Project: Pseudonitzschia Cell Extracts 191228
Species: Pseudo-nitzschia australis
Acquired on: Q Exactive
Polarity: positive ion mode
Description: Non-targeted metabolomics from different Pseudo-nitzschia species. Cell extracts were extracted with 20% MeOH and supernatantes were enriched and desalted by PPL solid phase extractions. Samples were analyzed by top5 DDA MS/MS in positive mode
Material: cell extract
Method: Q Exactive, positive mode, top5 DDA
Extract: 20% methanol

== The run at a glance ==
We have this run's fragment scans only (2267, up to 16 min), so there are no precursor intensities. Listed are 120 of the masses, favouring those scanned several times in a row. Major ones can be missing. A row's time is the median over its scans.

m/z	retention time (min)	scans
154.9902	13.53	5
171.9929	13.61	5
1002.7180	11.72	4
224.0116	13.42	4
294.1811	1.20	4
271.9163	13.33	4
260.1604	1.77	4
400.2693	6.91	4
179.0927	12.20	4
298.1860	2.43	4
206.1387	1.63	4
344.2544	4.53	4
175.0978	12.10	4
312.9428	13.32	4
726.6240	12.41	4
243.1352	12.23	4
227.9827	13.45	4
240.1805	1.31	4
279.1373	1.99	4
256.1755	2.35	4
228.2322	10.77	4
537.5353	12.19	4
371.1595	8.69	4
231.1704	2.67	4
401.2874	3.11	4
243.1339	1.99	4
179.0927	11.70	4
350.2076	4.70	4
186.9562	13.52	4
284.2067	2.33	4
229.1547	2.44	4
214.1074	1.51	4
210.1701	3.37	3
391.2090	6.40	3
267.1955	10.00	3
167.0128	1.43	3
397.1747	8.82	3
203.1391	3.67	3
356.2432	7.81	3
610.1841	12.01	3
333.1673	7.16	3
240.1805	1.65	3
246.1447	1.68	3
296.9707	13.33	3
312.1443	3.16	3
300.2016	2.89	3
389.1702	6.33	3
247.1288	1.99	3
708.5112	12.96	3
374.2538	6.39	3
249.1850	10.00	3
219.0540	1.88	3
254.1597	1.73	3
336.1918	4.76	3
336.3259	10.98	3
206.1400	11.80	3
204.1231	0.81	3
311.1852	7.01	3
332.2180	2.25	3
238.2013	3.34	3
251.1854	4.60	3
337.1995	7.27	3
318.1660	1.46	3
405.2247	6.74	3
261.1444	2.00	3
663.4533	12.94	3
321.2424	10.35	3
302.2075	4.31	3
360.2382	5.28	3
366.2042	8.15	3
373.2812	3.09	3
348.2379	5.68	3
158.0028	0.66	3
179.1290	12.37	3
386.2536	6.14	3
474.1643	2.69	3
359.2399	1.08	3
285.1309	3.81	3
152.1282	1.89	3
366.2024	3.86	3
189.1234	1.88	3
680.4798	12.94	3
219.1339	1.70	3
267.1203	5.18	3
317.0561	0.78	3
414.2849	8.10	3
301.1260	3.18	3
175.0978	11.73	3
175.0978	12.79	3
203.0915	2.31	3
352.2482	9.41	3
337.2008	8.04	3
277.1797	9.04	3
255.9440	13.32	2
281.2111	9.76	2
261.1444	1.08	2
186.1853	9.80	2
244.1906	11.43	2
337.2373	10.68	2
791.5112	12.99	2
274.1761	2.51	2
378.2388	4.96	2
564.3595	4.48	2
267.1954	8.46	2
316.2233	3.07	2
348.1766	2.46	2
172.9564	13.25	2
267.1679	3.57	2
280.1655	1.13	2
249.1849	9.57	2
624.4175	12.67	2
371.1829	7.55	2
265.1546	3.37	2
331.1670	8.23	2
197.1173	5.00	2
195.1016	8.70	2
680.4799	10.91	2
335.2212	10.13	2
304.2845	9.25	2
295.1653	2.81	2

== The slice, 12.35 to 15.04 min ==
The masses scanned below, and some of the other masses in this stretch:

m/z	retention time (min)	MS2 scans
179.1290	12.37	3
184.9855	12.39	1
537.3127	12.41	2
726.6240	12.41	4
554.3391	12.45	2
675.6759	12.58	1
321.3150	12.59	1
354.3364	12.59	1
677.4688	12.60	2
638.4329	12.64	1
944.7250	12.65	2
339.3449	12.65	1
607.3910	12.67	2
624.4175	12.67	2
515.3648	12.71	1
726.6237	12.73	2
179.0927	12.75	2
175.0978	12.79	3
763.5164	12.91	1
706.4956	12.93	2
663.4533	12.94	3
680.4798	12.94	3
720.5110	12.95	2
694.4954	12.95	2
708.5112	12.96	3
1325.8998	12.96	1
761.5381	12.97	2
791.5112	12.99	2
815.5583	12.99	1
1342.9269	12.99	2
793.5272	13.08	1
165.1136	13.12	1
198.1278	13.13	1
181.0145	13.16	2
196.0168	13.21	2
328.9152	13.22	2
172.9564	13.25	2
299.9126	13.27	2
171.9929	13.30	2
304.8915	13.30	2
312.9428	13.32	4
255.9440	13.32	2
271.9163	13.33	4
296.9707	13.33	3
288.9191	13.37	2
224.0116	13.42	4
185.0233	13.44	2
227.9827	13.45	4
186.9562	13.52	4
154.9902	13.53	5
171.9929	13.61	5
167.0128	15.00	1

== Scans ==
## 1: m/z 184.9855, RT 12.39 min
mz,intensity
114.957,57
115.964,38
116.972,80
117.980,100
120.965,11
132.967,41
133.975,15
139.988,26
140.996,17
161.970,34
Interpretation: Reads as inorganic or metal-containing ion.

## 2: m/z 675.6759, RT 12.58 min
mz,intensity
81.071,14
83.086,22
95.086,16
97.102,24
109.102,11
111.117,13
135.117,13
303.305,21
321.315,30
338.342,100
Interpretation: Composition C44H87N2O2+; not identified further. Class: Fatty Acyls.
Peak assignments: 338.342 C22H44NO+; 321.315 C22H41O+; 303.305 C22H39+; 135.117 C10H15+; 111.117 C8H15+; 109.102 C8H13+; 97.102 C7H13+; 95.086 C7H11+; 83.086 C6H11+; 81.071 C6H9+

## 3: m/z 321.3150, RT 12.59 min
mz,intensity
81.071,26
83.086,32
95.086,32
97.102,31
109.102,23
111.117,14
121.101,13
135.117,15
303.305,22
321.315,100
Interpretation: Composition C22H41O+; not identified further. Class: Fatty Acyls. Possibly formed in the source.
Peak assignments: 321.315 precursor; 303.305 C22H39+; 135.117 C10H15+; 121.101 C9H13+; 111.117 C8H15+; 109.102 C8H13+; 97.102 C7H13+; 95.086 C7H11+; 83.086 C6H11+; 81.071 C6H9+

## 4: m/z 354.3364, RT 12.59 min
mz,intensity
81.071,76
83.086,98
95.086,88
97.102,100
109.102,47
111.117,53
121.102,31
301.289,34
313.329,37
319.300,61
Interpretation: Composition C22H44NO2+; not identified further.
Peak assignments: 319.300 C22H39O+; 121.102 C9H13+; 111.117 C8H15+; 109.102 C8H13+; 97.102 C7H13+; 95.086 C7H11+; 83.086 C6H11+; 81.071 C6H9+

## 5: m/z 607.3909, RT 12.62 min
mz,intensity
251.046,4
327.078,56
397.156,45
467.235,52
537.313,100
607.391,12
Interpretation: Likely formula C38H55O4P ([M+H]+, ion C38H56O4P+). Class: Organic phosphoric acids and derivatives.
Peak assignments: 607.391 precursor; 537.313 C33H46O4P+; 467.235 C28H36O4P+; 397.156 C23H26O4P+; 327.078 C18H16O4P+; 251.046 C12H12O4P+
Structure candidates for C38H55O4P [M+H]+, most likely first: 11% CCC(C)(C)c1ccc(OP(=O)(Oc2ccccc2)Oc2ccc(C(C)(C)CC)cc2C(C)(C)CC)c(C(C)(C)CC)c1 (in silico); 5% CCC(C)(C)c1ccc(OP(=O)(Oc2ccc(C(C)(C)CC)cc2)Oc2ccc(C(C)(C)CC)cc2C(C)(C)CC)cc1 (in silico); 84% not listed

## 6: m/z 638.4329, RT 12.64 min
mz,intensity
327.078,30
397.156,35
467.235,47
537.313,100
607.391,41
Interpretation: Neutral losses: CH5N to 607.391. Ranked ion formulas (unconfirmed): C39H61NO4P+ 0.17. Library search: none.

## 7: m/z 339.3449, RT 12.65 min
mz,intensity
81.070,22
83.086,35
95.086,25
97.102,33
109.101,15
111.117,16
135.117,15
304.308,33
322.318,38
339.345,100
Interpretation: Composition C22H44NO+; not identified further. Class: Fatty Acyls. What was isolated is the M+1 isotope of that ion.

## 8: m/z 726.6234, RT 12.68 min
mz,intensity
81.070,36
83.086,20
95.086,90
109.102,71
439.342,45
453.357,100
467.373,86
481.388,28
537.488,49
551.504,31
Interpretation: Best ion formula, uncertain: C43H84NO7+.
Peak assignments: 551.504 C35H67O4+; 537.488 C34H65O4+; 481.388 C29H53O5+; 467.373 C28H51O5+; 453.357 C27H49O5+; 439.342 C26H47O5+; 109.102 C8H13+; 95.086 C7H11+; 83.086 C6H11+; 81.070 C6H9+

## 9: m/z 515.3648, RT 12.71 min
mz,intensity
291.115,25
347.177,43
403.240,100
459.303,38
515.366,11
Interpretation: Tentatively Irgafos 38, CCOP(Oc1c(C)cc(C(C)(C)C)cc1C(C)(C)C)Oc1c(C)cc(C(C)(C)C)cc1C(C)(C)C or a related isomer (C32H51O3P, [M+H]+). Class: Benzene and substituted derivatives.
Peak assignments: 515.366 precursor; 459.303 C28H44O3P+; 403.240 C24H36O3P+; 347.177 C20H28O3P+; 291.115 C16H20O3P+
Structure candidates for C32H51O3P [M+H]+, most likely first: 21% Irgafos 38, CCOP(Oc1c(C)cc(C(C)(C)C)cc1C(C)(C)C)Oc1c(C)cc(C(C)(C)C)cc1C(C)(C)C; 7% CCCCOP(Oc1ccc(C(C)(C)C)cc1C(C)(C)C)Oc1ccc(C(C)(C)C)cc1C(C)(C)C (in silico); 7% tert-butyl bis(2,4-ditert-butylphenyl) phosphite, CC(C)(C)OP(Oc1ccc(C(C)(C)C)cc1C(C)(C)C)Oc1ccc(C(C)(C)C)cc1C(C)(C)C; 65% not listed

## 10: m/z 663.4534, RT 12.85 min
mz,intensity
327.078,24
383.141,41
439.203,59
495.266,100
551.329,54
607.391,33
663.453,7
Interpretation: Putatively Tris(2,4-di-tert-butylphenyl)phosphate (C42H63O4P, [M+H]+): CC(C)(C)c1ccc(OP(=O)(Oc2ccc(C(C)(C)C)cc2C(C)(C)C)Oc2ccc(C(C)(C)C)cc2C(C)(C)C)c(C(C)(C)C)c1 Isomers are not excluded.
Peak assignments: 663.453 precursor; 607.391 C38H56O4P+; 551.329 C34H48O4P+; 495.266 C30H40O4P+; 439.203 C26H32O4P+; 383.141 C22H24O4P+

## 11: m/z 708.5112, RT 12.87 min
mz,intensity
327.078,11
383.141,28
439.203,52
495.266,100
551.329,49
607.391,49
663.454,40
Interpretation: Neutral losses: C2H7N to 663.454. Ranked ion formulas (unconfirmed): C44H71NO4P+ 0.18. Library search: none.

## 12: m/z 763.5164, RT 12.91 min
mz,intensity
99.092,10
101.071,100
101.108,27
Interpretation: Fragments with one fitting formula: 101.108 C5H13N2+, 101.071 C4H9N2O+, 99.092 C5H11N2+. Formula: undetermined. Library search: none.

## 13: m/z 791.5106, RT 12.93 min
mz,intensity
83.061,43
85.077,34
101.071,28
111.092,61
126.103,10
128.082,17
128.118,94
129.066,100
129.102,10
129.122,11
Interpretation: Fragments with one fitting formula: 129.102 C6H13N2O+, 129.066 C5H9N2O2+, 128.118 C6H14N3+, 128.082 C5H10N3O+, 126.103 C6H12N3+, 111.092 C6H11N2+, 101.071 C4H9N2O+, 85.077 C4H9N2+, 83.061 C4H7N2+. Formula: undetermined. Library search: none.

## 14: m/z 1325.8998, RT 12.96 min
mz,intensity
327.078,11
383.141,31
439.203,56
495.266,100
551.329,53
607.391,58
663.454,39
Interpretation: Elutes with scan 10, and together they fit one molecule, C42H63O4P, as [M+H]+ there and [2M+H]+ here. Tentatively Tris(2,4-di-tert-butylphenyl)phosphate, CC(C)(C)c1ccc(OP(=O)(Oc2ccc(C(C)(C)C)cc2C(C)(C)C)Oc2ccc(C(C)(C)C)cc2C(C)(C)C)c(C(C)(C)C)c1 or a related isomer (C42H63O4P, [2M+H]+). Another ion of the same compound would help confirm this.
Peak assignments: 439.203 C26H32O4P+; 383.141 C22H24O4P+; 327.078 C18H16O4P+

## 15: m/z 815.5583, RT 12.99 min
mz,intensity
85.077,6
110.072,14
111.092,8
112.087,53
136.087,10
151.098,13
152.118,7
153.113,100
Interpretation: Fragments with one fitting formula: 153.113 C7H13N4+, 152.118 C8H14N3+, 151.098 C7H11N4+, 136.087 C7H10N3+, 112.087 C5H10N3+, 111.092 C6H11N2+, 110.072 C5H8N3+, 85.077 C4H9N2+. Formula: undetermined. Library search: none.

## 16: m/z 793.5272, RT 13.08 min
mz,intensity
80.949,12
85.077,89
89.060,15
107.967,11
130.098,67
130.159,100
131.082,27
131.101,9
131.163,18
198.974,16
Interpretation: Fragments with one fitting formula: 131.082 C5H11N2O2+, 130.159 C8H20N+, 130.098 C5H12N3O+, 89.060 C4H9O2+, 85.077 C4H9N2+. Possible markers: 89.060 (polyethylene glycol unit). Formula: undetermined. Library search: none.

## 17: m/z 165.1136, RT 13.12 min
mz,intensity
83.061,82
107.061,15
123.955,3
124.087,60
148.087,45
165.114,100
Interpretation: Composition C8H13N4+; not identified further.
Peak assignments: 165.114 precursor; 148.087 C8H10N3+; 124.087 C6H10N3+; 107.061 C6H7N2+; 83.061 C4H7N2+

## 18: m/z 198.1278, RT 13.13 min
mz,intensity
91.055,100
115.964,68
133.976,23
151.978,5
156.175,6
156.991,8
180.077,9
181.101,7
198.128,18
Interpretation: Composition C14H16N+; not identified further. Class: Benzene and substituted derivatives.
Peak assignments: 198.128 precursor; 181.101 C14H13+; 91.055 C7H7+

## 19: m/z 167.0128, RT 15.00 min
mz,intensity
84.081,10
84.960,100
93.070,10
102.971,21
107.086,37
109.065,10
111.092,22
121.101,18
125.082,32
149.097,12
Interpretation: Formula: undetermined. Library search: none.

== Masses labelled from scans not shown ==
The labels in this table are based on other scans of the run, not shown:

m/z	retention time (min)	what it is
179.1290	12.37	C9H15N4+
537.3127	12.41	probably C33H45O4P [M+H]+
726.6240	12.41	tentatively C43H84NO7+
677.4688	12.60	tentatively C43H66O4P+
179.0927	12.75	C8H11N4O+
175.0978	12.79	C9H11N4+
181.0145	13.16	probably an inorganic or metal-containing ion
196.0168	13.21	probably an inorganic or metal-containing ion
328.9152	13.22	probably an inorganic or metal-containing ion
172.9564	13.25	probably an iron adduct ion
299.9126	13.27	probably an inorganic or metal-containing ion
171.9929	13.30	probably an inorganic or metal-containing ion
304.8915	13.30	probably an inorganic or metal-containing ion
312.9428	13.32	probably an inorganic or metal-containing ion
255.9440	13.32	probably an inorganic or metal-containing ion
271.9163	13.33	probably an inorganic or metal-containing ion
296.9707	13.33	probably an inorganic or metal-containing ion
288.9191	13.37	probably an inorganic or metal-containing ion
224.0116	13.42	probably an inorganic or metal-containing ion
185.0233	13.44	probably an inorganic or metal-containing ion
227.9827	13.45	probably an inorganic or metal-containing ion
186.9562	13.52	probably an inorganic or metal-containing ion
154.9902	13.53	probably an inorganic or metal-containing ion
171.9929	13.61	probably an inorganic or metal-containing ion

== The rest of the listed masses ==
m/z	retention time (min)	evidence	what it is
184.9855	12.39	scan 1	probably an inorganic or metal-containing ion
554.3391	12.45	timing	probably [M+NH4]+ of the molecule that gives 537.3127 (C33H45O4P)
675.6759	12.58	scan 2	C44H87N2O2+
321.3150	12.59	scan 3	C22H41O+
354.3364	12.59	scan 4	C22H44NO2+
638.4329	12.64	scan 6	not assigned
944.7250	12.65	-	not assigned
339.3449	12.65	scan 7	perhaps an isotope peak of C22H44NO+
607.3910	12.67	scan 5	probably C38H55O4P [M+H]+
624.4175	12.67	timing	probably [M+NH4]+ of the molecule that gives 607.3910 (C38H55O4P)
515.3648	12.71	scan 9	tentatively Irgafos 38 or an isomer, C32H51O3P [M+H]+, usually a lab contaminant
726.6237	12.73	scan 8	tentatively C43H84NO7+
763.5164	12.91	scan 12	not assigned
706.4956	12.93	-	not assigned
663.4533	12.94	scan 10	putatively Tris(2,4-di-tert-butylphenyl)phosphate, C42H63O4P [M+H]+, usually a lab contaminant
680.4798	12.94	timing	probably [M+NH4]+ of the molecule that gives 663.4533 (putatively Tris(2,4-di-tert-butylphenyl)phosphate), usually a lab contaminant
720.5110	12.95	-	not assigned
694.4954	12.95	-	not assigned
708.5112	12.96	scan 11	not assigned
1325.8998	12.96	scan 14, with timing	probably [2M+H]+ of the molecule that gives 663.4533 (putatively Tris(2,4-di-tert-butylphenyl)phosphate), usually a lab contaminant
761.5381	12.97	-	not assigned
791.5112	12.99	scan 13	not assigned
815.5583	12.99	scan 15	not assigned
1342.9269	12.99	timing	probably [2M+NH4]+ of the molecule that gives 663.4533 (putatively Tris(2,4-di-tert-butylphenyl)phosphate), usually a lab contaminant
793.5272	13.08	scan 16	not assigned
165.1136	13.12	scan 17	C8H13N4+
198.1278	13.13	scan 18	C14H16N+
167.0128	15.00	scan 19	not assigned

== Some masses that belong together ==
- At 12.41 min, 2 masses probably come from one molecule, C33H45O4P: 537.3127 [M+H]+ and 554.3391 [M+NH4]+.
- At 12.67 min, 2 masses probably come from one molecule, C38H55O4P: 607.3910 [M+H]+ and 624.4175 [M+NH4]+.
- At 12.94 min, 4 masses probably come from one molecule, putatively Tris(2,4-di-tert-butylphenyl)phosphate (C42H63O4P), usually a lab contaminant: 663.4533 [M+H]+, 680.4798 [M+NH4]+, 1325.8998 [2M+H]+ and 1342.9269 [2M+NH4]+.